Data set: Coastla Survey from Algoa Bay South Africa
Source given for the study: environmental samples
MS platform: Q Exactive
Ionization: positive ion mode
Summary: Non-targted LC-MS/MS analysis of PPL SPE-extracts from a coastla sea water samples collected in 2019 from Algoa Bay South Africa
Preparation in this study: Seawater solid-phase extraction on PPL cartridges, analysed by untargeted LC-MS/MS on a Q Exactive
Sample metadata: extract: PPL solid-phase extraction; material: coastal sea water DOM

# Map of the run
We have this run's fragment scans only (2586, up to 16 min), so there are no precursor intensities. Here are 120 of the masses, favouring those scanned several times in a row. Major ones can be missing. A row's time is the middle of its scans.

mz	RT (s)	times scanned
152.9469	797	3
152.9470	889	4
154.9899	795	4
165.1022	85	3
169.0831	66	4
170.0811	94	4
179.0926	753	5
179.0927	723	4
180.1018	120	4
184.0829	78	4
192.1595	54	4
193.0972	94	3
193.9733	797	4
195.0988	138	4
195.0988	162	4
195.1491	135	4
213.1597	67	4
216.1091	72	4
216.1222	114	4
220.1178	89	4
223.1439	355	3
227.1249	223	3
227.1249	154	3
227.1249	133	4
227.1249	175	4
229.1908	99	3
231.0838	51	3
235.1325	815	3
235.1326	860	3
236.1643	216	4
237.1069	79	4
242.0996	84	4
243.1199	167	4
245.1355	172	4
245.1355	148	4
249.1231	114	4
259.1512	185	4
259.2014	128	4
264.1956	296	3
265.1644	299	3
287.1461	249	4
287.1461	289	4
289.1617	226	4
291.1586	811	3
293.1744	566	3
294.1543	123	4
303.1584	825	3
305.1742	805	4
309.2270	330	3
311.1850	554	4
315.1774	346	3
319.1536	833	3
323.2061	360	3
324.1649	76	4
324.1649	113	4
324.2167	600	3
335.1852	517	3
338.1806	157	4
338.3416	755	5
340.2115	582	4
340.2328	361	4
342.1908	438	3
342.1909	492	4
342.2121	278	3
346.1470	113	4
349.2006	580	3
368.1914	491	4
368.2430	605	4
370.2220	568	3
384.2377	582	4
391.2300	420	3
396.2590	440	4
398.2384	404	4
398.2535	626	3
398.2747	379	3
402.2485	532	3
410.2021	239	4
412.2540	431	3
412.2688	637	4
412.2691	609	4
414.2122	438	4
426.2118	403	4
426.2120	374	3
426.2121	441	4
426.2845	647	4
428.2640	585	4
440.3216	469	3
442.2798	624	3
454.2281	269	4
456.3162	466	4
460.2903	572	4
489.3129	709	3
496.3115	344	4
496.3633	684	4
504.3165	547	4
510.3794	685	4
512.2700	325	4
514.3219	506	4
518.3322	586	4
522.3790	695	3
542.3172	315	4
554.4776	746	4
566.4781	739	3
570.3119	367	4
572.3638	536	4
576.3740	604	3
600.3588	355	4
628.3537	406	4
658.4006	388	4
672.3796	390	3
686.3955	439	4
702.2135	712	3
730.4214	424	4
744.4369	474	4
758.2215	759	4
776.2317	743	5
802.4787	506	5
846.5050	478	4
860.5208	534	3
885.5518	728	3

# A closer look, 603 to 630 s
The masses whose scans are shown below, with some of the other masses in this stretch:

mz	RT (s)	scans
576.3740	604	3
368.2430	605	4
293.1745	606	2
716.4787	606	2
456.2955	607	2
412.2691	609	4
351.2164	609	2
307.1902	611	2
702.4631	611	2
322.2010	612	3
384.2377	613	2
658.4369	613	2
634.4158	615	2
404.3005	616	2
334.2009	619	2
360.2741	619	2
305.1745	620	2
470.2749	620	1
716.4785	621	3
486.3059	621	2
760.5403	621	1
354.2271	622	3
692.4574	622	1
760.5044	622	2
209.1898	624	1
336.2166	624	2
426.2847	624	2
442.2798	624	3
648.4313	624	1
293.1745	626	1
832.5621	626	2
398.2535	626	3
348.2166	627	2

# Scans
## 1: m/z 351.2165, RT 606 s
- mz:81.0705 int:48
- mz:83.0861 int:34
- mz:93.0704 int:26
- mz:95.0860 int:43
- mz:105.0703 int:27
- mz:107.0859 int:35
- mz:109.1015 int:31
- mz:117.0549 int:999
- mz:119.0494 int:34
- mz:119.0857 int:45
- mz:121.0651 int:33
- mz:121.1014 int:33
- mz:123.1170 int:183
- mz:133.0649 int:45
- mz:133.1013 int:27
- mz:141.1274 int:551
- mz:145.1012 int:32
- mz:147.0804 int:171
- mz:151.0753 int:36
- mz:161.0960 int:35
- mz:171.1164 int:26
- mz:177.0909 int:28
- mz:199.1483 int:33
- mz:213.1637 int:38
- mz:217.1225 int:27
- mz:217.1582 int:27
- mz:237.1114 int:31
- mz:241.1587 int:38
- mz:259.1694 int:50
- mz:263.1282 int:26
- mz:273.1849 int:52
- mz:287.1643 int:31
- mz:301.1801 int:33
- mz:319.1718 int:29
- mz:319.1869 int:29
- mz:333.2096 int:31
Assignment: C20H31O5+; most likely C20H30O5 as [M+H]+. No structure assigned. (p = 0.71).
Peaks:
  81.0705 C6H9+
  95.0860 C7H11+
  117.0549 C5H9O3+
  119.0857 C9H11+
  123.1170 C9H15+
  133.0649 C9H9O+
  141.1274 C9H17O+
  147.0804 C10H11O+
  259.1694 C17H23O2+
  273.1849 C18H25O2+

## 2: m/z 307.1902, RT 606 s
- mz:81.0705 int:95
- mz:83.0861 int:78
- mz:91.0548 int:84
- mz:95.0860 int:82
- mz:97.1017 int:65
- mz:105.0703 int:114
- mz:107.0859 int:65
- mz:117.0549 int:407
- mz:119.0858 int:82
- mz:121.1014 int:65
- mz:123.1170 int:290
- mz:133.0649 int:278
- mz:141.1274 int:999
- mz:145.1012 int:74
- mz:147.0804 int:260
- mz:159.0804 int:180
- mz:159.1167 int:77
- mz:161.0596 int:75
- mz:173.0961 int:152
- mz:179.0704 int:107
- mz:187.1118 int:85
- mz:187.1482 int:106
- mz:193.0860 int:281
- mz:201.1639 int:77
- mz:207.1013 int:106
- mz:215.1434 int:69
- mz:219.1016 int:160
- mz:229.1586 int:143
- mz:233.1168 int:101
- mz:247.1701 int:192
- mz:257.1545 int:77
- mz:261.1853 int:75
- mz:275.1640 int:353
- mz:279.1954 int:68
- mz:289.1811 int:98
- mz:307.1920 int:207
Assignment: Composition C18H27O4+; not identified further. (p = 0.98).
Peaks:
  81.0705 C6H9+
  83.0861 C6H11+
  91.0548 C7H7+
  95.0860 C7H11+
  97.1017 C7H13+
  105.0703 C8H9+
  107.0859 C8H11+
  117.0549 C5H9O3+
  119.0858 C9H11+
  121.1014 C9H13+
  123.1170 C9H15+
  133.0649 C9H9O+
  141.1274 C9H17O+
  145.1012 C11H13+
  147.0804 C10H11O+
  159.0804 C11H11O+
  159.1167 C12H15+
  161.0596 C10H9O2+
  173.0961 C12H13O+
  179.0704 C10H11O3+
  187.1118 C13H15O+
  187.1482 C14H19+
  193.0860 C11H13O3+
  201.1639 C15H21+
  207.1013 C12H15O3+
  215.1434 C15H19O+
  219.1016 C13H15O3+
  229.1586 C16H21O+
  233.1168 C14H17O3+
  247.1701 C16H23O2+
  257.1545 C17H21O2+
  261.1853 C17H25O2+
  275.1640 C17H23O3+
  279.1954 C17H27O3+
  289.1811 C18H25O3+
  307.1920 precursor

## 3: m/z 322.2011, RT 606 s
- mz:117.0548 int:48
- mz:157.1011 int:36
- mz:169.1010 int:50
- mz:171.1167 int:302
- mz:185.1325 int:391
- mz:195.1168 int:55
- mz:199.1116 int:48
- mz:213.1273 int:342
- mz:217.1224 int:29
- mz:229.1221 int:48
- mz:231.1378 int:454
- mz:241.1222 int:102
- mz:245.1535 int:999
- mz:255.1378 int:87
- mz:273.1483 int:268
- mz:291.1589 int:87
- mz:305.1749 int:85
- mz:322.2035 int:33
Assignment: Composition C18H28NO4+; not identified further. (p = 1.00).
Peaks:
  117.0548 C5H9O3+
  169.1010 C13H13+
  171.1167 C13H15+
  185.1325 C14H17+
  195.1168 C15H15+
  213.1273 C15H17O+
  229.1221 C15H17O2+
  231.1378 C15H19O2+
  241.1222 C16H17O2+
  245.1535 C16H21O2+
  255.1378 C17H19O2+
  273.1483 C17H21O3+
  291.1589 C17H23O4+
  305.1749 C18H25O4+
  322.2035 precursor

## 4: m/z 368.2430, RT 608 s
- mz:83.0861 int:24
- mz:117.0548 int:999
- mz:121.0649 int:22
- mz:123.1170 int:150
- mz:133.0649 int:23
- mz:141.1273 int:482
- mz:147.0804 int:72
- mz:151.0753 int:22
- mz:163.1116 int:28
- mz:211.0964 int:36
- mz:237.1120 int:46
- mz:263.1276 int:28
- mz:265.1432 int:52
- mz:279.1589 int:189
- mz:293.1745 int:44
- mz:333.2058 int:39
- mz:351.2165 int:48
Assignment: Comes out with scan 1, and the two masses fit one molecule, C20H30O5, as [M+H]+ there and [M+NH4]+ here. So this ion is probably C20H34NO5+.
Peaks:
  117.0548 C5H9O3+
  123.1170 C9H15+
  141.1273 C9H17O+
  147.0804 C10H11O+
  237.1120 C13H17O4+
  265.1432 C15H21O4+
  279.1589 C16H23O4+
  293.1745 C17H25O4+
  351.2165 C20H31O5+

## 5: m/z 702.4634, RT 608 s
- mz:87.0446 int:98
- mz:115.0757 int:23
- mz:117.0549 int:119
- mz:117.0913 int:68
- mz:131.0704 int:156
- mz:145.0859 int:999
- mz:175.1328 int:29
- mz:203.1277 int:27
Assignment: C33H68NO14+; most likely C33H64O14 as [M+NH4]+. No structure assigned. (p = 0.92).
Peaks:
  87.0446 C4H7O2+
  117.0549 C5H9O3+
  117.0913 C6H13O2+
  131.0704 C6H11O3+
  145.0859 C7H13O3+

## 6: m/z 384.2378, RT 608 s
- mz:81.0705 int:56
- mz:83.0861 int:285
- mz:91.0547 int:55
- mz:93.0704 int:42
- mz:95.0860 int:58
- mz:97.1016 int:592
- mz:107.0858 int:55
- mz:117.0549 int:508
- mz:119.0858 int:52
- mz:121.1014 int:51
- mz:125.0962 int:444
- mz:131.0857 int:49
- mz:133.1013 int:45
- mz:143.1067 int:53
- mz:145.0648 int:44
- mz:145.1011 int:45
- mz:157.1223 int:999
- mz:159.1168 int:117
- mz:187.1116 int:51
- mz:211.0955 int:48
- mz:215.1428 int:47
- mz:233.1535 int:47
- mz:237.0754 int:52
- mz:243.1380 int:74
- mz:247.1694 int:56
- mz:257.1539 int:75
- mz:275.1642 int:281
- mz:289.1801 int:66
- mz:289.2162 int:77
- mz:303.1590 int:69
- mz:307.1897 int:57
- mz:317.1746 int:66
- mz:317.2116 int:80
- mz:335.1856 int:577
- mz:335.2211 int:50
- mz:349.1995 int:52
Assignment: C20H34NO6+; most likely C20H30O6 as [M+NH4]+. No structure assigned. (p = 0.95).
Peaks:
  81.0705 C6H9+
  83.0861 C6H11+
  91.0547 C7H7+
  93.0704 C7H9+
  95.0860 C7H11+
  97.1016 C7H13+
  107.0858 C8H11+
  117.0549 C5H9O3+
  119.0858 C9H11+
  121.1014 C9H13+
  125.0962 C8H13O+
  131.0857 C10H11+
  133.1013 C10H13+
  143.1067 C8H15O2+
  145.0648 C10H9O+
  145.1011 C11H13+
  157.1223 C9H17O2+
  159.1168 C12H15+
  187.1116 C13H15O+
  233.1535 C15H21O2+
  247.1694 C16H23O2+
  257.1539 C17H21O2+
  275.1642 C17H23O3+
  289.1801 C18H25O3+
  289.2162 C19H29O2+
  303.1590 C18H23O4+
  317.1746 C19H25O4+
  335.1856 C19H27O5+

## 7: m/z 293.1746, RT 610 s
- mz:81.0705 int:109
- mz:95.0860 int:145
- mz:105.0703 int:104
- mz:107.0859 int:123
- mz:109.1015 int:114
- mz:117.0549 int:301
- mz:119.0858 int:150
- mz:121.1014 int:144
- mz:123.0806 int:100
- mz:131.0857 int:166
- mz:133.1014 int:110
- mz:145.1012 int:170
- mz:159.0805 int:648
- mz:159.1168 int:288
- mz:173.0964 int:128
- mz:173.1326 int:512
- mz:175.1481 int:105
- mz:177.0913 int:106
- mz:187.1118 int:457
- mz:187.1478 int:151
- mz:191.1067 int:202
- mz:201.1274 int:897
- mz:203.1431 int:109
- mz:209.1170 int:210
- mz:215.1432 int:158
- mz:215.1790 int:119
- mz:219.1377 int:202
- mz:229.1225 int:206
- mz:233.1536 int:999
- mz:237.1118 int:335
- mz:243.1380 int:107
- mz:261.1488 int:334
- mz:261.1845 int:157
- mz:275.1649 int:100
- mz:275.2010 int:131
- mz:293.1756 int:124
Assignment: Composition C17H25O4+; not identified further. (p = 1.00).
Peaks:
  81.0705 C6H9+
  95.0860 C7H11+
  105.0703 C8H9+
  107.0859 C8H11+
  109.1015 C8H13+
  117.0549 C5H9O3+
  119.0858 C9H11+
  121.1014 C9H13+
  123.0806 C8H11O+
  131.0857 C10H11+
  133.1014 C10H13+
  145.1012 C11H13+
  159.0805 C11H11O+
  159.1168 C12H15+
  173.0964 C12H13O+
  173.1326 C13H17+
  175.1481 C13H19+
  177.0913 C11H13O2+
  187.1118 C13H15O+
  187.1478 C14H19+
  191.1067 C12H15O2+
  201.1274 C14H17O+
  203.1431 C14H19O+
  209.1170 C12H17O3+
  215.1432 C15H19O+
  215.1790 C16H23+
  219.1377 C14H19O2+
  229.1225 C15H17O2+
  233.1536 C15H21O2+
  237.1118 C13H17O4+
  243.1380 C16H19O2+
  261.1488 C16H21O3+
  275.1649 C17H23O3+
  293.1756 precursor

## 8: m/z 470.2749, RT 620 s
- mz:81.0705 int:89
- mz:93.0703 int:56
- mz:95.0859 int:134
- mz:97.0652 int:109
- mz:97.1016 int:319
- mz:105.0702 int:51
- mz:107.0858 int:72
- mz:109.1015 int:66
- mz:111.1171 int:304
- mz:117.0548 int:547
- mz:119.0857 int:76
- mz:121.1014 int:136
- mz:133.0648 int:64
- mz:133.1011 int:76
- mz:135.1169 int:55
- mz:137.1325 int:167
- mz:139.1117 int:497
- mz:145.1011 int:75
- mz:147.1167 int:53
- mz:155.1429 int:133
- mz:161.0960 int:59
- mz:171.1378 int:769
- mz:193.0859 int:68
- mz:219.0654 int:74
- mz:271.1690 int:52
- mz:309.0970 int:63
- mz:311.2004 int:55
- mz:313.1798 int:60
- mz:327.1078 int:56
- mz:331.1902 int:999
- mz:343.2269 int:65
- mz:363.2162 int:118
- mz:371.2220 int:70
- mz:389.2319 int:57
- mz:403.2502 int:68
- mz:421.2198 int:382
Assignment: Formula candidates: C24H40NO8+ 0.55. Top candidate: [M+NH4]+ of C24H36O8. Assuming C24H40NO8+: fragments: 389.2319 C23H33O5+, 371.2220 C23H31O4+, 363.2162 C21H31O5+, 343.2269 C22H31O3+, 327.1078 C15H19O8+, 311.2004 C21H27O2+, 219.0654 C12H11O4+, 193.0859 C11H13O3+, 171.1378 C10H19O2+, 161.0960 C11H13O+, 155.1429 C10H19O+, 147.1167 C11H15+, 145.1011 C11H13+, 139.1117 C9H15O+, 137.1325 C10H17+, 135.1169 C10H15+, 133.1011 C10H13+, 133.0648 C9H9O+, 121.1014 C9H13+, 119.0857 C9H11+, 117.0548 C5H9O3+, 111.1171 C8H15+, 109.1015 C8H13+, 107.0858 C8H11+, 105.0702 C8H9+, 97.1016 C7H13+, 97.0652 C6H9O+, 95.0859 C7H11+, 93.0703 C7H9+, 81.0705 C6H9+.

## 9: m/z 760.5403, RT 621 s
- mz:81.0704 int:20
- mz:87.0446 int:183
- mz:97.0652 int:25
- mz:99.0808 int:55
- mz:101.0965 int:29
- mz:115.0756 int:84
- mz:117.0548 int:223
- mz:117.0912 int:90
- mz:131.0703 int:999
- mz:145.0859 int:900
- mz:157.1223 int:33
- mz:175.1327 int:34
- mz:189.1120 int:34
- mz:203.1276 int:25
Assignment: C37H78NO14+; most likely C37H74O14 as [M+NH4]+. No structure assigned. (p = 0.76).
Peaks:
  87.0446 C4H7O2+
  99.0808 C6H11O+
  115.0756 C6H11O2+
  117.0548 C5H9O3+
  117.0912 C6H13O2+
  131.0703 C6H11O3+
  145.0859 C7H13O3+

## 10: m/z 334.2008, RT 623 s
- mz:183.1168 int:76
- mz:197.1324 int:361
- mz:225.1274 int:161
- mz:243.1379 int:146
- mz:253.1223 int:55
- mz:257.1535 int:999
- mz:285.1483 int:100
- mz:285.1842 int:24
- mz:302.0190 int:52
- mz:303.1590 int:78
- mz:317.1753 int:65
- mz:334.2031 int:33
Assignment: Composition C19H28NO4+; not identified further. (p = 1.00).
Peaks:
  183.1168 C14H15+
  197.1324 C15H17+
  225.1274 C16H17O+
  243.1379 C16H19O2+
  253.1223 C17H17O2+
  257.1535 C17H21O2+
  285.1483 C18H21O3+
  303.1590 C18H23O4+
  317.1753 C19H25O4+
  334.2031 precursor

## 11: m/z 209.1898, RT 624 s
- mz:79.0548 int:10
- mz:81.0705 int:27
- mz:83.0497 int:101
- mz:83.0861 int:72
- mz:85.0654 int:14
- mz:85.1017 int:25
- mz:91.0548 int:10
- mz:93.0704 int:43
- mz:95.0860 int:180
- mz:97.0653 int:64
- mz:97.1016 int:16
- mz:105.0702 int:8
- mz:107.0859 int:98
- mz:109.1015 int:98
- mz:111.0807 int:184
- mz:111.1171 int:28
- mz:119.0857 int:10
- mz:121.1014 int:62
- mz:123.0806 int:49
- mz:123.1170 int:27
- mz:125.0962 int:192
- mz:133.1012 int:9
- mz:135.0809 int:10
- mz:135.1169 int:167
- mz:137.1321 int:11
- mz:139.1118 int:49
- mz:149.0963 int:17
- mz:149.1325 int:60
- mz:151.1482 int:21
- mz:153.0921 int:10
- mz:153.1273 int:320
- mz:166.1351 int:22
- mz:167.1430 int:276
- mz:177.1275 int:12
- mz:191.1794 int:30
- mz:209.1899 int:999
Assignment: Composition C14H25O+; not identified further. (p = 1.00). Likely class: Organooxygen compounds.
Peaks:
  81.0705 C6H9+
  83.0497 C5H7O+
  83.0861 C6H11+
  85.0654 C5H9O+
  85.1017 C6H13+
  93.0704 C7H9+
  95.0860 C7H11+
  97.0653 C6H9O+
  97.1016 C7H13+
  107.0859 C8H11+
  109.1015 C8H13+
  111.0807 C7H11O+
  111.1171 C8H15+
  121.1014 C9H13+
  123.0806 C8H11O+
  123.1170 C9H15+
  125.0962 C8H13O+
  135.1169 C10H15+
  139.1118 C9H15O+
  149.1325 C11H17+
  151.1482 C11H19+
  153.1273 C10H17O+
  167.1430 C11H19O+
  191.1794 C14H23+
  209.1899 precursor

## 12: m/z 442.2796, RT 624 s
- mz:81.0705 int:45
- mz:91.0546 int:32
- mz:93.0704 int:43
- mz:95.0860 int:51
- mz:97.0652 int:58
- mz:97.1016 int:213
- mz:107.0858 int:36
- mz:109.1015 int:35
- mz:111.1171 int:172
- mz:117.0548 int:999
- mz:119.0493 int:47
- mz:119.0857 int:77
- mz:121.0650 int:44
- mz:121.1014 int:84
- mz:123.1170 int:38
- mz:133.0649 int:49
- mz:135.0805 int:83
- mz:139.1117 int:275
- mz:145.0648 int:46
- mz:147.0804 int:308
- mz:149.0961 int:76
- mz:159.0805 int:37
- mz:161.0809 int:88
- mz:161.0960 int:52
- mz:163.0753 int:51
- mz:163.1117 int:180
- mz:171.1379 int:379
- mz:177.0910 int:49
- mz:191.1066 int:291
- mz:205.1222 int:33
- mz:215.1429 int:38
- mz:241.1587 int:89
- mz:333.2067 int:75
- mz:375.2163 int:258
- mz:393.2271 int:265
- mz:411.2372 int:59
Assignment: Composition C23H40NO7+; not identified further. (p = 0.99).
Peaks:
  81.0705 C6H9+
  93.0704 C7H9+
  95.0860 C7H11+
  97.0652 C6H9O+
  97.1016 C7H13+
  111.1171 C8H15+
  117.0548 C5H9O3+
  119.0493 C8H7O+
  119.0857 C9H11+
  121.0650 C8H9O+
  121.1014 C9H13+
  133.0649 C9H9O+
  135.0805 C9H11O+
  139.1117 C9H15O+
  145.0648 C10H9O+
  147.0804 C10H11O+
  149.0961 C10H13O+
  161.0809 C7H13O4+
  161.0960 C11H13O+
  163.0753 C10H11O2+
  163.1117 C11H15O+
  171.1379 C10H19O2+
  177.0910 C11H13O2+
  191.1066 C12H15O2+
  241.1587 C17H21O+
  333.2067 C20H29O4+
  375.2163 C22H31O5+
  393.2271 C22H33O6+
  411.2372 C22H35O7+

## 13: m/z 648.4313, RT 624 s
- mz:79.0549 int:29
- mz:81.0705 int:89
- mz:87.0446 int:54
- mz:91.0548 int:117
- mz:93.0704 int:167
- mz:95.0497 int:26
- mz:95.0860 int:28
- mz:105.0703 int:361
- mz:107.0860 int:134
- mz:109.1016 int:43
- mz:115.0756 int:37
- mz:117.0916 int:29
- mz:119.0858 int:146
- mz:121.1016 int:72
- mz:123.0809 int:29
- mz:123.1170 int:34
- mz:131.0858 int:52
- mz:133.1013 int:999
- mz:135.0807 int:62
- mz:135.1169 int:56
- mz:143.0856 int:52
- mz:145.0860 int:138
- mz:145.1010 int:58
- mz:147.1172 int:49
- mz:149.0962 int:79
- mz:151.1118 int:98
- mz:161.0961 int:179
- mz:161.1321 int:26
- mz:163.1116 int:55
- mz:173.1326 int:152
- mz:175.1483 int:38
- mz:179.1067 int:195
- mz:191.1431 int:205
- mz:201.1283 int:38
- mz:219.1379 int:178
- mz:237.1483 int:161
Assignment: C33H62NO11+; most likely C33H58O11 as [M+NH4]+. No structure assigned. This scan alone may not settle the call. (p = 0.73).
Candidates for C33H58O11 [M+NH4]+, with the chance of each:
  CCCCCCCCCc1ccc(OCCOCCOCCOCCOCCOCCOCCOCCOCC(=O)O)cc1 (in silico): 0.08
  CCC(C)CCC(CC)c1ccc(OCCOCCOCCOCCOCCOCCOCCOCCOCC(=O)O)cc1: 0.03
  something else: 0.89
Peaks:
  81.0705 C6H9+
  87.0446 C4H7O2+
  91.0548 C7H7+
  93.0704 C7H9+
  105.0703 C8H9+
  107.0860 C8H11+
  109.1016 C8H13+
  119.0858 C9H11+
  121.1016 C9H13+
  131.0858 C10H11+
  133.1013 C10H13+
  135.0807 C9H11O+
  135.1169 C10H15+
  143.0856 C11H11+
  145.0860 C7H13O3+
  145.1010 C11H13+
  147.1172 C11H15+
  149.0962 C10H13O+
  151.1118 C10H15O+
  161.0961 C11H13O+
  163.1116 C11H15O+
  173.1326 C13H17+
  179.1067 C11H15O2+
  191.1431 C13H19O+
  219.1379 C14H19O2+
  237.1483 C14H21O3+

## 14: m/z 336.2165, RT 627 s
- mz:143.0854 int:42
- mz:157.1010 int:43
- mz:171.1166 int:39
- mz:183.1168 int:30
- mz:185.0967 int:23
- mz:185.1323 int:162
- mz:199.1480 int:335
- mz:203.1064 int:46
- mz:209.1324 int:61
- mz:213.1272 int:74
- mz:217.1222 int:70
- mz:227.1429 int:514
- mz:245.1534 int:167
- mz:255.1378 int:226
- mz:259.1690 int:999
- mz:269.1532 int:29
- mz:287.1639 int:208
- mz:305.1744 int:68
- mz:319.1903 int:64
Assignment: Composition C19H30NO4+; not identified further. (p = 1.00).
Peaks:
  143.0854 C11H11+
  157.1010 C12H13+
  185.1323 C14H17+
  199.1480 C15H19+
  203.1064 C13H15O2+
  209.1324 C16H17+
  217.1222 C14H17O2+
  227.1429 C16H19O+
  245.1534 C16H21O2+
  255.1378 C17H19O2+
  259.1690 C17H23O2+
  287.1639 C18H23O3+
  305.1744 C18H25O4+
  319.1903 C19H27O4+

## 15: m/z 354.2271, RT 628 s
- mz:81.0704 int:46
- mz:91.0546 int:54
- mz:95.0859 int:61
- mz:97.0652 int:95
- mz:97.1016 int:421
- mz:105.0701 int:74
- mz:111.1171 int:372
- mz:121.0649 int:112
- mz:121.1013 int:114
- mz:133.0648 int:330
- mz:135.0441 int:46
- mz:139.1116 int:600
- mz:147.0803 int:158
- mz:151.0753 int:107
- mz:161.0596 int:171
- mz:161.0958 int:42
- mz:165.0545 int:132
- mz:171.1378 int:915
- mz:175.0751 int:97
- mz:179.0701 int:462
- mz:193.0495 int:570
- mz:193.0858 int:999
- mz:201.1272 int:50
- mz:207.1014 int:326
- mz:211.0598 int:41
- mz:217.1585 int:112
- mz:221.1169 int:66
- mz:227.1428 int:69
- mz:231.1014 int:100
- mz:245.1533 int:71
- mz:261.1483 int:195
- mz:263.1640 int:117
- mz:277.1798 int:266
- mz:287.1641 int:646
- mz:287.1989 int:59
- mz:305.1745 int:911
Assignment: Composition C19H32NO5+; not identified further. (p = 0.99).
Peaks:
  81.0704 C6H9+
  91.0546 C7H7+
  95.0859 C7H11+
  97.0652 C6H9O+
  97.1016 C7H13+
  105.0701 C8H9+
  111.1171 C8H15+
  121.0649 C8H9O+
  121.1013 C9H13+
  133.0648 C9H9O+
  135.0441 C8H7O2+
  139.1116 C9H15O+
  147.0803 C10H11O+
  151.0753 C9H11O2+
  161.0596 C10H9O2+
  161.0958 C11H13O+
  165.0545 C9H9O3+
  171.1378 C10H19O2+
  175.0751 C11H11O2+
  179.0701 C10H11O3+
  193.0495 C10H9O4+
  193.0858 C11H13O3+
  207.1014 C12H15O3+
  211.0598 C10H11O5+
  217.1585 C15H21O+
  221.1169 C13H17O3+
  227.1428 C16H19O+
  245.1533 C16H21O2+
  261.1483 C16H21O3+
  263.1640 C16H23O3+
  277.1798 C17H25O3+
  287.1641 C18H23O3+
  305.1745 C18H25O4+

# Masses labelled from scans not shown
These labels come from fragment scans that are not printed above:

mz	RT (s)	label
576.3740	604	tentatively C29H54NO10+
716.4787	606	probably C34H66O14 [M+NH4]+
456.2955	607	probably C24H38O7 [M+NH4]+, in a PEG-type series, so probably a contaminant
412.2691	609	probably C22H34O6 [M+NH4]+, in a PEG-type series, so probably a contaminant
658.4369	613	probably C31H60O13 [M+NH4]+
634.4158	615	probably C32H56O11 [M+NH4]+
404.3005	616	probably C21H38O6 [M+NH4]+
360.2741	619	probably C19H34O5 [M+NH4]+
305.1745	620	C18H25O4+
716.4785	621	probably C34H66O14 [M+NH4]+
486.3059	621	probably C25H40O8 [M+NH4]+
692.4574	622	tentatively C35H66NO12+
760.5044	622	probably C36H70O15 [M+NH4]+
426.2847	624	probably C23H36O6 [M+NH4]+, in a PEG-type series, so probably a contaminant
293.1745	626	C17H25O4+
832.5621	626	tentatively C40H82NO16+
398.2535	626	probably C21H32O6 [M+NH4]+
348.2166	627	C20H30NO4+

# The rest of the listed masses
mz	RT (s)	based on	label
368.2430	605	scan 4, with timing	probably [M+NH4]+ of the molecule that gives 351.2164 (C20H30O5)
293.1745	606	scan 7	C17H25O4+
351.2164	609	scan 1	probably C20H30O5 [M+H]+
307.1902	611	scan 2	C18H27O4+
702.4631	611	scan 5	probably C33H64O14 [M+NH4]+
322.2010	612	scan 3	C18H28NO4+
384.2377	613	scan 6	probably C20H30O6 [M+NH4]+, in a PEG-type series, so probably a contaminant
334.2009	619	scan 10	C19H28NO4+
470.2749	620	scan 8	unknown
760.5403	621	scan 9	probably C37H74O14 [M+NH4]+
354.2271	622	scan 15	C19H32NO5+
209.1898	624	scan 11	C14H25O+
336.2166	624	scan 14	C19H30NO4+
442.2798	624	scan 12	C23H40NO7+
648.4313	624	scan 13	probably C33H58O11 [M+NH4]+

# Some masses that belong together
- At 609 s, 2 masses probably come from one molecule, C20H30O5: 351.2164 [M+H]+ and 368.2430 [M+NH4]+.